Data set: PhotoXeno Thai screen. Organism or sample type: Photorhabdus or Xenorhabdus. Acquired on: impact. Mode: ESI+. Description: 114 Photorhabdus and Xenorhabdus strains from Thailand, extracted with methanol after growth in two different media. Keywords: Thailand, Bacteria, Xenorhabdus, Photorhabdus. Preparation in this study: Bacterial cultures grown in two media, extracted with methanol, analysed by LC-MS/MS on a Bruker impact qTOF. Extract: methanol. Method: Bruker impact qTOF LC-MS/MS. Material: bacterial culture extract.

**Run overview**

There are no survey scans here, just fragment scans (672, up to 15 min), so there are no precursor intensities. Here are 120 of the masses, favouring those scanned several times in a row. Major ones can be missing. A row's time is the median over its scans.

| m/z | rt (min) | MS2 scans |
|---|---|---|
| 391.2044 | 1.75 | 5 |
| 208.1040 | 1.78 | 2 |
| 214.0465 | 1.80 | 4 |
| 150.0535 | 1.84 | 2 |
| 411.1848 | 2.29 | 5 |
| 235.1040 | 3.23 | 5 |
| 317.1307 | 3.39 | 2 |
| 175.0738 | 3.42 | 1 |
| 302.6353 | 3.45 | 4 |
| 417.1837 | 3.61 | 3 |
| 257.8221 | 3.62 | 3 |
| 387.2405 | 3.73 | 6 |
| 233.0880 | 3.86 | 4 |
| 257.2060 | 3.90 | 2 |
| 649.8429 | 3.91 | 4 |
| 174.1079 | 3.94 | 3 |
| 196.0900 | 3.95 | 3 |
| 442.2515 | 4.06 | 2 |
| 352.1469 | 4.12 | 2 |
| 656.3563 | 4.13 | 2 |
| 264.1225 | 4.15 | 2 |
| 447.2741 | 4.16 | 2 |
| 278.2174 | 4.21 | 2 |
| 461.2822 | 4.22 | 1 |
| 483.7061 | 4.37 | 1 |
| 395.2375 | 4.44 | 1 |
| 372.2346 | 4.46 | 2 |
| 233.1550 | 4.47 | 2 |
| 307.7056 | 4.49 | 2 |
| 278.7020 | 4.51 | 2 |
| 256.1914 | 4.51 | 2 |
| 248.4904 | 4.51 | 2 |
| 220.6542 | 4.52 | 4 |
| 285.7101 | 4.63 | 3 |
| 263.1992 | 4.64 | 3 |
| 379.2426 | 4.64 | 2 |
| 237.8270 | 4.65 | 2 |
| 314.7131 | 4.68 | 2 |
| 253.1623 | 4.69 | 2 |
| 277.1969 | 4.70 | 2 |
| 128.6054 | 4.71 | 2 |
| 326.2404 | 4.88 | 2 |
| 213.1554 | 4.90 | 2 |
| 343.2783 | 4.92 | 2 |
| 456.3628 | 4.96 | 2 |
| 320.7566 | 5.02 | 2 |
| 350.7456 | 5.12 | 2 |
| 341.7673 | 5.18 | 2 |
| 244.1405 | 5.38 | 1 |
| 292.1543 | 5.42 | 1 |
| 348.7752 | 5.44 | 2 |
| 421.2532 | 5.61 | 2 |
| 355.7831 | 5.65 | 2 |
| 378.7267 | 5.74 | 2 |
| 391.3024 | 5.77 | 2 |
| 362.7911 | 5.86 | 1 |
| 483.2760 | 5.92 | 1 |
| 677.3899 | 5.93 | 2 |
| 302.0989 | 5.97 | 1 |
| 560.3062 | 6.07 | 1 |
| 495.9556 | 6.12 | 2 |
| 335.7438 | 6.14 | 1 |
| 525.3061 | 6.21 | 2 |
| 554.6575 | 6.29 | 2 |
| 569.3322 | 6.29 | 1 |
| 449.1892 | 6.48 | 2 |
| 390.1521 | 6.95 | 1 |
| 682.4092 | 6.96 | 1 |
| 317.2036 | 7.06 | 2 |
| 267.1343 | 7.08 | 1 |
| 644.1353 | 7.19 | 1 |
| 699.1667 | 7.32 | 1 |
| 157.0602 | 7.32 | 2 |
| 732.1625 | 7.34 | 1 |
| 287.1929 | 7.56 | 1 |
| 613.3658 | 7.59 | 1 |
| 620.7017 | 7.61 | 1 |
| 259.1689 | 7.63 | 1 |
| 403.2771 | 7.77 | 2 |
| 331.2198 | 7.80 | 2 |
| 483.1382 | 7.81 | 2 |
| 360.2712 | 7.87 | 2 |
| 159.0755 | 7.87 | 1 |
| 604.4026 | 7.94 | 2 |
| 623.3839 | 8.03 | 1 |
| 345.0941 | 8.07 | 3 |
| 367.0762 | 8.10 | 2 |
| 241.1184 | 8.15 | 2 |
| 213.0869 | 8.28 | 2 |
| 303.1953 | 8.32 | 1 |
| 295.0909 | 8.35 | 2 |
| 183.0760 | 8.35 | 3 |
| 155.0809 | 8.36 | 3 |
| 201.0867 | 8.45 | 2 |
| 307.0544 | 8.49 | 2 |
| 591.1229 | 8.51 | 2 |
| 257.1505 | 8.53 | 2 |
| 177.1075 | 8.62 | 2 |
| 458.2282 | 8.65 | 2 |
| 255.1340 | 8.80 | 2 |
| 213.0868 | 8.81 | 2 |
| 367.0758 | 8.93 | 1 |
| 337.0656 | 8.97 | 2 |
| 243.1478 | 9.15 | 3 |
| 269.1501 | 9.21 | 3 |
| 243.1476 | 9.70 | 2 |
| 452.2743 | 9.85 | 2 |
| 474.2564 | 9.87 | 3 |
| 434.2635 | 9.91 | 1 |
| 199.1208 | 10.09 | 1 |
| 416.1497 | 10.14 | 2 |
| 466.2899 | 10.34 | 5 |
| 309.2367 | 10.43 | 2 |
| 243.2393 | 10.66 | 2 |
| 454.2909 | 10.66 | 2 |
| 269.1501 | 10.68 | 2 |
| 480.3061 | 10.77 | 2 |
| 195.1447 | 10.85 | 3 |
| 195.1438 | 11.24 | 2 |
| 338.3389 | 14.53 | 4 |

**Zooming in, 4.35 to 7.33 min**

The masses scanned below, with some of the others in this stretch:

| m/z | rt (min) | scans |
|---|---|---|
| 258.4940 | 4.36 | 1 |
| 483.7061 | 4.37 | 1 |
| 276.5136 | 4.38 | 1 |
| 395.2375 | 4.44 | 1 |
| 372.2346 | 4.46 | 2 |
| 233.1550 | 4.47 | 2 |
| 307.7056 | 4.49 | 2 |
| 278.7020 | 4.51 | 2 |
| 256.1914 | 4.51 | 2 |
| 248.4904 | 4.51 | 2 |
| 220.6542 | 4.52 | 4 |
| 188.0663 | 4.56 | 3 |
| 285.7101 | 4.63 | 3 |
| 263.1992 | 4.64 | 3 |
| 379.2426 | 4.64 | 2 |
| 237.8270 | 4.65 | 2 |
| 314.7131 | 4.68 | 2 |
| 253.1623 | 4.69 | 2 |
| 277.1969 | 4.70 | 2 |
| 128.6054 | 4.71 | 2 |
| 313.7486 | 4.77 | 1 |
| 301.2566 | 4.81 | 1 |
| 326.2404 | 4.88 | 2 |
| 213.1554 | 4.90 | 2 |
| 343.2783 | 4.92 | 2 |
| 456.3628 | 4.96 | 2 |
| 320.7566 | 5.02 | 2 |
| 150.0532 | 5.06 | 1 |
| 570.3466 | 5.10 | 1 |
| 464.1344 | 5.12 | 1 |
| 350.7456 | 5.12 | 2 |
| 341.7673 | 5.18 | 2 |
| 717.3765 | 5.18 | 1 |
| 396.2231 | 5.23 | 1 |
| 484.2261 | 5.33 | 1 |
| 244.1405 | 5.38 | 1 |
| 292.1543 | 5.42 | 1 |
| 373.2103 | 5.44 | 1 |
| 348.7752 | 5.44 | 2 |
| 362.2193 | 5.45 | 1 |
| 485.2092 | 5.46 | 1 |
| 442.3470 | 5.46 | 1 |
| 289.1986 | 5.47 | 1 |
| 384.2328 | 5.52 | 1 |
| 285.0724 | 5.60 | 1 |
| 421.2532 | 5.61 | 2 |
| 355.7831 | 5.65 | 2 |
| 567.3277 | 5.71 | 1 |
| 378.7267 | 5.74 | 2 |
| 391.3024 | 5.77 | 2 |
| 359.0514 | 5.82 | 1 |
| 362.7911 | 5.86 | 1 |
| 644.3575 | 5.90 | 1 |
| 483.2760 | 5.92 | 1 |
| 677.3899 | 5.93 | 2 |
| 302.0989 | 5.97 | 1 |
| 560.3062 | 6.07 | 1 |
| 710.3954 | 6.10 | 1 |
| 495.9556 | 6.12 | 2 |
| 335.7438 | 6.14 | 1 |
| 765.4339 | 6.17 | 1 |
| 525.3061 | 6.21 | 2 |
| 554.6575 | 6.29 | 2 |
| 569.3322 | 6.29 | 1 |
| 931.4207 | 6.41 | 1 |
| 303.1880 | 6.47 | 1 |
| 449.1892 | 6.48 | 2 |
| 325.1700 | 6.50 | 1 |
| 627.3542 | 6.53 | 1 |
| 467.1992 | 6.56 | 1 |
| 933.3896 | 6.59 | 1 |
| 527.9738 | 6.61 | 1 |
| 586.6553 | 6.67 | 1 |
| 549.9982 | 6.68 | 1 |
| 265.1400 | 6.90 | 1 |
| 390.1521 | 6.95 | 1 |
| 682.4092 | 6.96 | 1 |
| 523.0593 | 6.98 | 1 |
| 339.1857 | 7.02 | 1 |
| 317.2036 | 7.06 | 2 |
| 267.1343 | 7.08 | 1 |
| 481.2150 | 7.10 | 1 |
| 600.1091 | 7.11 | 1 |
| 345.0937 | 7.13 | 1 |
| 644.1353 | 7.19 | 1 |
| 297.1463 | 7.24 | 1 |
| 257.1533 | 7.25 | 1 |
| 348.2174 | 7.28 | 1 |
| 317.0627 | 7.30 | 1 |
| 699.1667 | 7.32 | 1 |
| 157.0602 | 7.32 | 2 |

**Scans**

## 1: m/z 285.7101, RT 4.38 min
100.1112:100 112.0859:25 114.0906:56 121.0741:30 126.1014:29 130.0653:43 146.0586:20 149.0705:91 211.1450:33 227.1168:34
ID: Unassigned.

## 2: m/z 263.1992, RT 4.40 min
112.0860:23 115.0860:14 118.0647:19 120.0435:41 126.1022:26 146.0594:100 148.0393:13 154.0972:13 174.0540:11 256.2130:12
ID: Unassigned.

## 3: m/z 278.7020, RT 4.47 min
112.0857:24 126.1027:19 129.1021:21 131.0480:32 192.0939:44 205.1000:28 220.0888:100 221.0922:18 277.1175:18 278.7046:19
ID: No annotation.

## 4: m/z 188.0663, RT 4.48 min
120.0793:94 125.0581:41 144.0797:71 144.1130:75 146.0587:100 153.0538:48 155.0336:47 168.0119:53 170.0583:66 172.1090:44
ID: Ion formula C9H11NNaO2+; adduct and structure open. This ion alone may not settle the call.

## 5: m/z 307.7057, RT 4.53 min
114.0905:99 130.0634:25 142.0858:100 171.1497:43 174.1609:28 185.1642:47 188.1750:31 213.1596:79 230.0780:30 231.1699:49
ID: No confident match or formula.

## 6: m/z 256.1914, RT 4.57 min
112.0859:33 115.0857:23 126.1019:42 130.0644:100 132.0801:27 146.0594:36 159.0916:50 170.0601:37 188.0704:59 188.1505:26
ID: Unknown.

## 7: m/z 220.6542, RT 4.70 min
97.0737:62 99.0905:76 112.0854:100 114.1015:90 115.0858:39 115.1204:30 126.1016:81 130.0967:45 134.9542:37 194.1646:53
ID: No confident match or formula.

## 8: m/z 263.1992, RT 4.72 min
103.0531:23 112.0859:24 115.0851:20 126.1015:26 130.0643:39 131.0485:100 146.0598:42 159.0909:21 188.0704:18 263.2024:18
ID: Ion formula probably C17H27O2+. This scan alone may not settle the call.
Assigned peaks:
131.0485 C9H7O+
103.0531 C8H7+ (loss of C9H20O2)

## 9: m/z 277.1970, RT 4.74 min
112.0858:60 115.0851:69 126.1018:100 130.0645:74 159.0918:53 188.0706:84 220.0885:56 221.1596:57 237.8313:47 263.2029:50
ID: Fragments with one fitting formula: 115.0851 C5H11N2O+.

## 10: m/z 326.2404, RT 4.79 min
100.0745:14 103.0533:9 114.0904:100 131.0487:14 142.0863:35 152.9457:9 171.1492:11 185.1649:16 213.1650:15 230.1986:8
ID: Formula candidates: C17H32N3O3+ 0.25.

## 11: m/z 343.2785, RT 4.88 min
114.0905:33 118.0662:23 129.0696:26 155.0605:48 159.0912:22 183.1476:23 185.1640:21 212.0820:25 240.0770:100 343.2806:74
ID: Ion formula probably C16H35N6O2+. This scan alone may not settle the call.
Assigned peaks:
343.2806 precursor
185.1640 C10H21N2O+ (loss of C6H14N4O)
183.1476 C10H19N2O+ (loss of C6H16N4O)
159.0912 C10H11N2+
155.0605 C10H7N2+
129.0696 C10H9+
118.0662 C8H8N+
114.0905 C6H12NO+

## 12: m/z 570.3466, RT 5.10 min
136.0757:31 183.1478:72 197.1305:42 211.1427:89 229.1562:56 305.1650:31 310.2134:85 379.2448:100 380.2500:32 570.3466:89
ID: C27H48N5O8+; most likely C27H47N5O8 as [M+H]+. No structure assigned. This scan alone may not settle the call.
Assigned peaks:
570.3466 precursor
305.1650 C20H21N2O+
229.1562 C16H21O+
211.1427 C11H19N2O2+
197.1305 C15H17+
183.1478 C10H19N2O+
136.0757 C8H10NO+

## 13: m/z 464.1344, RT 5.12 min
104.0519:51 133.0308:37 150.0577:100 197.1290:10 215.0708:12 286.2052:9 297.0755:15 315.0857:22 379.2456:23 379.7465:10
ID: Ion formula probably C20H27KNO9+. This ion alone may not settle the call. Some main peaks are unassigned, so the spectrum may be mixed.

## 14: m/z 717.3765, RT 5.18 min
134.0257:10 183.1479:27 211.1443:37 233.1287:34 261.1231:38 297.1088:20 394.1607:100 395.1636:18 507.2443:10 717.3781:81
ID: C35H53N6O10+; most likely C35H52N6O10 as [M+H]+. No structure assigned.
Assigned peaks:
717.3781 precursor
211.1443 C11H19N2O2+
183.1479 C10H19N2O+

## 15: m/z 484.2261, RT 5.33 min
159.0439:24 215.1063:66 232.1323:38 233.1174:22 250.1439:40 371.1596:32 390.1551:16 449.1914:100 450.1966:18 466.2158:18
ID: C22H34N3O9+; most likely C22H30N2O9 as [M+NH4]+. No structure assigned.
Assigned peaks:
466.2158 C22H32N3O8+ (loss of H2O)
449.1914 C22H29N2O8+ (loss of H2O + NH3)
390.1551 C20H24NO7+
371.1596 C20H23N2O5+
250.1439 C14H20NO3+
233.1174 C14H17O3+
232.1323 C14H18NO2+
215.1063 C14H15O2+
159.0439 C10H7O2+

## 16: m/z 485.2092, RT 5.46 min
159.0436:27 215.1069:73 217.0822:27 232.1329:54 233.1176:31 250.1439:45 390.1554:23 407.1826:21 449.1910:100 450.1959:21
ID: C22H33N2O10+; most likely C22H32N2O10 as [M+H]+. No structure assigned. Class: Carboxylic acids and derivatives.
Assigned peaks:
449.1910 C22H29N2O8+ (loss of 2 H2O)
407.1826 C20H27N2O7+ (loss of C2H6O3)
390.1554 C20H24NO7+
250.1439 C14H20NO3+
233.1176 C14H17O3+
232.1329 C14H18NO2+
215.1069 C14H15O2+
159.0436 C10H7O2+
Possible structures for C22H32N2O10 [M+H]+ (probability):
CC(=O)NC(CC(=O)O)C(O)C(O)C(=O)NC(CC(C)C)C(O)Cc1cccc(O)c1C(=O)O (in silico) 18%
other 82%

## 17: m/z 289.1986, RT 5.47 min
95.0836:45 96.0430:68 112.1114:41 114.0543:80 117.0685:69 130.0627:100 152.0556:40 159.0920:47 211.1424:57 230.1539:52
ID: Fragments with one fitting formula: 112.1114 C7H14N+.

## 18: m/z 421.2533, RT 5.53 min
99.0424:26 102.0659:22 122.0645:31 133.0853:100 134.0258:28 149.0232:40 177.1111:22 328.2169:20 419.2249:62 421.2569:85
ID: No annotation.

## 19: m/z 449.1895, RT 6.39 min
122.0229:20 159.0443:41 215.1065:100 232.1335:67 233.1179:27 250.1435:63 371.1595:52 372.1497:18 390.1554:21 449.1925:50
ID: [M+H]+ of C22H28N2O8; a weak lead is CC(=O)NC1CC(=O)OC1C(O)C(=O)NC(CC(C)C)C1Cc2cccc(O)c2C(=O)O1 or something close to it.
Assigned peaks:
449.1925 precursor
390.1554 C20H24NO7+ (loss of C2H5NO)
371.1595 C20H23N2O5+ (loss of C2H6O3)
250.1435 C14H20NO3+ (loss of C8H9NO5)
232.1335 C14H18NO2+
215.1065 C14H15O2+
159.0443 C10H7O2+
122.0229 C6H4NO2+
Possible structures for C22H28N2O8 [M+H]+ (probability):
CC(=O)NC1CC(=O)OC1C(O)C(=O)NC(CC(C)C)C1Cc2cccc(O)c2C(=O)O1 42%
other 58%

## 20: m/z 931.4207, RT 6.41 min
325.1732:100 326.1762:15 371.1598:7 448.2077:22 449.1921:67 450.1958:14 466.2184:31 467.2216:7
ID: Ion formula probably C44H63N6O16+. This ion alone may not settle the call.

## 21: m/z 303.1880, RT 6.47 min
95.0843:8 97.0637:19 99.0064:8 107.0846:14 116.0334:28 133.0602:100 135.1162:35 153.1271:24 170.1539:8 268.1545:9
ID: C14H27N2O5+; most likely C14H26N2O5 as [M+H]+. No structure assigned. Class: Carboxylic acids and derivatives.
Assigned peaks:
268.1545 C14H22NO4+ (loss of H2O + NH3)
170.1539 C10H20NO+ (loss of C4H7NO4)
153.1271 C10H17O+ (loss of C4H10N2O4)
135.1162 C10H15+ (loss of C4H12N2O5)
133.0602 C4H9N2O3+ (loss of C10H18O2)
116.0334 C4H6NO3+ (loss of C10H21NO2)
107.0846 C8H11+ (loss of C6H16N2O5)
99.0064 C4H3O3+
97.0637 C6H9O+
95.0843 C7H11+

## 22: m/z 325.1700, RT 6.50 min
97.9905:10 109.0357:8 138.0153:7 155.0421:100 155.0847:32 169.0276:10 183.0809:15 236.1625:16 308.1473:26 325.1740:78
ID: Elutes with scan 21, and together they fit one molecule, C14H26N2O5, as [M+H]+ there and [M+Na]+ here. That would make the ion C14H26N2NaO5+.
Assigned peaks:
325.1740 precursor
308.1473 C14H23NNaO5+ (loss of NH3)
183.0809 C13H11O+
155.0847 C12H11+
155.0421 C4H8N2NaO3+ (loss of C10H18O2)
138.0153 C4H5NNaO3+ (loss of C10H21NO2)
109.0357 C3H6N2NaO+
Possible structures for C14H26N2O5 [M+Na]+ (probability):
3-hydroxydecanoyl asparagine, CCCCCCCC(O)CC(=O)NC(CC(N)=O)C(=O)O (in silico) 15%
other 85%

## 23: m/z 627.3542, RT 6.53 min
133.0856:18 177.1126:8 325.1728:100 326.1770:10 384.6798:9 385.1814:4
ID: Appears at about the same time as scan 21, and the two masses fit one molecule, C14H26N2O5, as [M+H]+ there and [2M+Na]+ here. So this ion is probably C28H52N4NaO10+.
Assigned peaks:
133.0856 C6H13O3+

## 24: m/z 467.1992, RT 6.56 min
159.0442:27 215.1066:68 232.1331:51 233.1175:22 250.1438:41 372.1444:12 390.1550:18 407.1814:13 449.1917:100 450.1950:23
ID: C22H31N2O9+; most likely C22H30N2O9 as [M+H]+. No structure assigned.
Assigned peaks:
449.1917 C22H29N2O8+ (loss of H2O)
407.1814 C20H27N2O7+ (loss of C2H4O2)
390.1550 C20H24NO7+ (loss of C2H7NO2)
372.1444 C20H22NO6+
250.1438 C14H20NO3+
233.1175 C14H17O3+
232.1331 C14H18NO2+
215.1066 C14H15O2+
159.0442 C10H7O2+

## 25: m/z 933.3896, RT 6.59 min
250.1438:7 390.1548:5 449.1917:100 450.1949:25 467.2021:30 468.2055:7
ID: Comes out with scan 24, and together they fit one molecule, C22H30N2O9, as [M+H]+ there and [2M+H]+ here. So this ion is probably C44H61N4O18+.
Assigned peaks:
250.1438 C14H20NO3+

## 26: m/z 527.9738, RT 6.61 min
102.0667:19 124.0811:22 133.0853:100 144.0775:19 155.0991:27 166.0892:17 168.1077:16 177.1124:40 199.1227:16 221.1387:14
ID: Not annotated.

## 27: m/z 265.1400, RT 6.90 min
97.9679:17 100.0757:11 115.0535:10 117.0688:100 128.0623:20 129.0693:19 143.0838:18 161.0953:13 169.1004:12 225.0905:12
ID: Ion formula probably C15H21O4+.
Assigned peaks:
169.1004 C13H13+
161.0953 C11H13O+ (loss of C4H8O3)
143.0838 C11H11+ (loss of C4H10O4)
129.0693 C10H9+ (loss of C5H12O4)
117.0688 C9H9+ (loss of C6H12O4)
115.0535 C9H7+ (loss of C6H14O4)

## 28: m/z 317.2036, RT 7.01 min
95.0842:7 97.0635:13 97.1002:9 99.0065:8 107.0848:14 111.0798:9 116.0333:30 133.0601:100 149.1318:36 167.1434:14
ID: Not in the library, but it fragments like FA 11:1 amide of asparagine offset by +18.0106 = +H2O. That gives C15H29N2O5+. The formula is firmer than the structure.
Assigned peaks:
167.1434 C11H19O+ (loss of C4H10N2O4)
149.1318 C11H17+ (loss of C4H12N2O5)
133.0601 C4H9N2O3+ (loss of C11H20O2)
116.0333 C4H6NO3+
111.0798 C7H11O+
107.0848 C8H11+
99.0065 C4H3O3+
97.0635 C6H9O+
95.0842 C7H11+

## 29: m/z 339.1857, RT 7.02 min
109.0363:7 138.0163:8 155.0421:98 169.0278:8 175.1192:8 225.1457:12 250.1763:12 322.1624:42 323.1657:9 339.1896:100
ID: C15H28N2NaO5+; most likely C15H28N2O5 as [M+Na]+. No structure assigned.
Assigned peaks:
339.1896 precursor
322.1624 C15H25NNaO5+ (loss of NH3)
175.1192 C9H16N2Na+ (loss of C6H12O5)
155.0421 C4H8N2NaO3+ (loss of C11H20O2)
109.0363 C3H6N2NaO+
Possible structures for C15H28N2O5 [M+Na]+ (probability):
3-hydroxyundecanoyl asparagine, CCCCCCCCC(O)CC(=O)NC(CC(N)=O)C(=O)O (in silico) 13%
other 87%

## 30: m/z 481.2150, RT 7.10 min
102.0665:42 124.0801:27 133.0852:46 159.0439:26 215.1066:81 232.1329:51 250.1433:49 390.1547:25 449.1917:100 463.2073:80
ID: Precursor loses H2O to 463.2073, CH4O to 449.1917, C3H9NO2 to 390.1547. Formula candidates: C23H33N2O9+ 0.30.

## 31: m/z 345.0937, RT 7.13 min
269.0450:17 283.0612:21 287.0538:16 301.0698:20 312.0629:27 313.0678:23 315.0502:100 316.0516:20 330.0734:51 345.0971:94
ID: C18H17O7+; most likely C18H16O7 as [M+H]+. No structure assigned.
Assigned peaks:
345.0971 precursor
315.0502 C16H11O7+ (loss of C2H6)
313.0678 C17H13O6+ (loss of CH4O)
301.0698 C16H13O6+ (loss of C2H4O)
287.0538 C15H11O6+ (loss of C3H6O)
283.0612 C16H11O5+ (loss of C2H6O2)
269.0450 C15H9O5+ (loss of C3H8O2)

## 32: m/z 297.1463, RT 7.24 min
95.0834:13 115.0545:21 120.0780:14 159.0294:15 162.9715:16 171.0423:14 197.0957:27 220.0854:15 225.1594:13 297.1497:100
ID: Ion formula probably C19H21O3+. This scan alone may not settle the call.

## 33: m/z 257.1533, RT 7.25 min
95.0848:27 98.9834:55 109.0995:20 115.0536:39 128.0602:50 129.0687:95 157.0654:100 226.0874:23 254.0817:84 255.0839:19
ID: Ion formula probably C17H21O2+.
Assigned peaks:
157.0654 C11H9O+ (loss of C6H12O)
129.0687 C10H9+ (loss of C7H12O2)
115.0536 C9H7+ (loss of C8H14O2)
109.0995 C8H13+ (loss of C9H8O2)
95.0848 C7H11+ (loss of C10H10O2)

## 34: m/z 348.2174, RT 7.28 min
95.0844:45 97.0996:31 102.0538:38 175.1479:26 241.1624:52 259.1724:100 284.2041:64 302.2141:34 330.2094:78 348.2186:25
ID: C17H34NO4S+; most likely C17H33NO4S as [M+H]+. No structure assigned.
Assigned peaks:
348.2186 precursor
330.2094 C17H32NO3S+ (loss of H2O)
302.2141 C16H32NO2S+ (loss of CH2O2)
284.2041 C16H30NOS+ (loss of CH2O2 + H2O)
259.1724 C14H27O2S+ (loss of C3H7NO2)
241.1624 C14H25OS+ (loss of C3H9NO3)
175.1479 C13H19+
102.0538 C4H8NO2+
97.0996 C7H13+
95.0844 C7H11+
Possible structures for C17H33NO4S [M+H]+ (probability):
NC(CCSCCCCCCCCCCCCC(=O)O)C(=O)O (in silico) 20%
other 80%

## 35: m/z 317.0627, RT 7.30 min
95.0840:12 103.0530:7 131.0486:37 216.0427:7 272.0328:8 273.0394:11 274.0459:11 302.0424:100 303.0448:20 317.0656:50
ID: Likely iron adduct ion: FeC12H21O6+.

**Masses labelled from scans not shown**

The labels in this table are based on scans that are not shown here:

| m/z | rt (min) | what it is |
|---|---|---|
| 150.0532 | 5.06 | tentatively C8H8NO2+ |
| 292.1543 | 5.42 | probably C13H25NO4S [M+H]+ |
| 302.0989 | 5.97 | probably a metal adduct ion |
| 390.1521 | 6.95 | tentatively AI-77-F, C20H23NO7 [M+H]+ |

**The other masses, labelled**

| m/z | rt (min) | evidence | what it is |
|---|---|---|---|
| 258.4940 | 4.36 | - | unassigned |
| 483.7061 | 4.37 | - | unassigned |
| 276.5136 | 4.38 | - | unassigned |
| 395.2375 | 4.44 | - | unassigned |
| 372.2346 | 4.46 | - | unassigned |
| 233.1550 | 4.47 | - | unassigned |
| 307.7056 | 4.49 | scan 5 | unassigned |
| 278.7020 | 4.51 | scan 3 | unassigned |
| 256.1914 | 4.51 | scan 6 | unassigned |
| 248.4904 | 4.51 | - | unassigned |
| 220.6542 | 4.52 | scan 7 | unassigned |
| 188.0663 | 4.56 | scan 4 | probably C9H11NNaO2+ |
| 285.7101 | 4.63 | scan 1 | unassigned |
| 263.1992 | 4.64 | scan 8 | tentatively C17H27O2+ |
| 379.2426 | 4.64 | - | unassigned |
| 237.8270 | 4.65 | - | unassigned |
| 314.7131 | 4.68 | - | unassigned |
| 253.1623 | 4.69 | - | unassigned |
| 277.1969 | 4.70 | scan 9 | unassigned |
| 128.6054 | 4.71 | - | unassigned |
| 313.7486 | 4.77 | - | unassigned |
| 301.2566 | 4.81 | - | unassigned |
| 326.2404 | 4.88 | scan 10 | unassigned |
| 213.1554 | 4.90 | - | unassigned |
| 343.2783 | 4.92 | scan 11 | tentatively C16H35N6O2+ |
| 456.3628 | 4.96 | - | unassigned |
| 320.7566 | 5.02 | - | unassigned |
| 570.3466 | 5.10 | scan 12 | probably C27H47N5O8 [M+H]+ |
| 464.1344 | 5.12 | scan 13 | tentatively C20H27KNO9+ (the spectrum may be mixed) |
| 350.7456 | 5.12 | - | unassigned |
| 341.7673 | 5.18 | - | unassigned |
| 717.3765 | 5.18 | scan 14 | probably C35H52N6O10 [M+H]+ |
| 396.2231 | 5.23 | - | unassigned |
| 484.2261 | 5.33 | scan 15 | probably C22H30N2O9 [M+NH4]+ |
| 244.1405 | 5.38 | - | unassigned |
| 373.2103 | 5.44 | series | likely an ethoxylated polymer, one of a series with steps of C2H4O |
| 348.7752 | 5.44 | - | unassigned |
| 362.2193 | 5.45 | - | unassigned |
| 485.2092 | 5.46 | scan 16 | probably C22H32N2O10 [M+H]+ |
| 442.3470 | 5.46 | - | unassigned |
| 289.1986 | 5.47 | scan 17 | unassigned |
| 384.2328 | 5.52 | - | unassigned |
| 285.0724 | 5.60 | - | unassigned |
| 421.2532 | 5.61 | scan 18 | unassigned |
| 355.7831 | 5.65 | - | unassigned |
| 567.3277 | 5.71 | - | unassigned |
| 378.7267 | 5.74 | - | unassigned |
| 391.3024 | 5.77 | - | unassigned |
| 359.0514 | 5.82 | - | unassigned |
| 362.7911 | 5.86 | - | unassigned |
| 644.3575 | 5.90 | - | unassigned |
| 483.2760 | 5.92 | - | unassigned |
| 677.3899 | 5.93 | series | likely an ethoxylated polymer, one of a series with steps of C2H4O |
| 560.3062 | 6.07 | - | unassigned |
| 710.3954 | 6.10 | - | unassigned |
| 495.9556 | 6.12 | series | likely an ethoxylated polymer, one of a series with steps of C2H4O |
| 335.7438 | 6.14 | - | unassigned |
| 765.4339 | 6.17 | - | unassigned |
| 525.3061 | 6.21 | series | likely an ethoxylated polymer, one of a series with steps of C2H4O |
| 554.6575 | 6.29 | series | likely an ethoxylated polymer, one of a series with steps of C2H4O |
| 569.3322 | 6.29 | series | likely an ethoxylated polymer, one of a series with steps of C2H4O |
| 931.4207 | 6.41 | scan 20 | tentatively C44H63N6O16+ |
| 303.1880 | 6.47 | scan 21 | probably C14H26N2O5 [M+H]+ |
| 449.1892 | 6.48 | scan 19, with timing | tentatively CC(=O)NC1CC(=O)OC1C(O)C(=O)NC(CC(C)C)C1Cc2cccc(O)c2C(=O)O1 or an isomer, C22H28N2O8 [M+H]+, though it may just be [M+H-H2O]+ of the molecule that gives 467.1992 (C22H30N2O9) |
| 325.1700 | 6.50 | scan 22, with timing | probably [M+Na]+ of the molecule that gives 303.1880 (C14H26N2O5) |
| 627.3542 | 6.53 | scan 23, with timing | probably [2M+Na]+ of the molecule that gives 303.1880 (C14H26N2O5) |
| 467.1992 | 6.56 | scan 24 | probably C22H30N2O9 [M+H]+ |
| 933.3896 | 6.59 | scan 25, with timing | probably [2M+H]+ of the molecule that gives 467.1992 (C22H30N2O9) |
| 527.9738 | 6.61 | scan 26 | unassigned |
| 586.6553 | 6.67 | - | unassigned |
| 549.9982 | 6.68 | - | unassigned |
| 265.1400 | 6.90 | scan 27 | tentatively C15H21O4+ |
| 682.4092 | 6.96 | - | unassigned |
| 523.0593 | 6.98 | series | likely an ethoxylated polymer, one of a series with steps of C2H4O |
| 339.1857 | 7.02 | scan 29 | probably C15H28N2O5 [M+Na]+ |
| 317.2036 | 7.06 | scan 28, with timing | probably [M+H]+ of the molecule that gives 339.1857 (C15H28N2O5) |
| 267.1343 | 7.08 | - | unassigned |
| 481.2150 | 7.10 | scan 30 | unassigned |
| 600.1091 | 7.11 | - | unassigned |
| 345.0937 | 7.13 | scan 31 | probably C18H16O7 [M+H]+ |
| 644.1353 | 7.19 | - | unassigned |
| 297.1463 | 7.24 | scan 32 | tentatively C19H21O3+ |
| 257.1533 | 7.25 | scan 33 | tentatively C17H21O2+ |
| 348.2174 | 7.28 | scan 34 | probably C17H33NO4S [M+H]+ |
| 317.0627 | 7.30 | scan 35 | probably an iron adduct ion |
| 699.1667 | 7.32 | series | likely an ethoxylated polymer, one of a series with steps of C2H4O |
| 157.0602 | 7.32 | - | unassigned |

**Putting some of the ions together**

- At 6.47 min, 3 masses probably come from one molecule, C14H26N2O5: 303.1880 [M+H]+, 325.1700 [M+Na]+ and 627.3542 [2M+Na]+.
- At 6.56 min, 2 masses probably come from one molecule, C22H30N2O9: 467.1992 [M+H]+ and 933.3896 [2M+H]+.
- At 7.02 min, 2 masses probably come from one molecule, C15H28N2O5: 339.1857 [M+Na]+ and 317.2036 [M+H]+.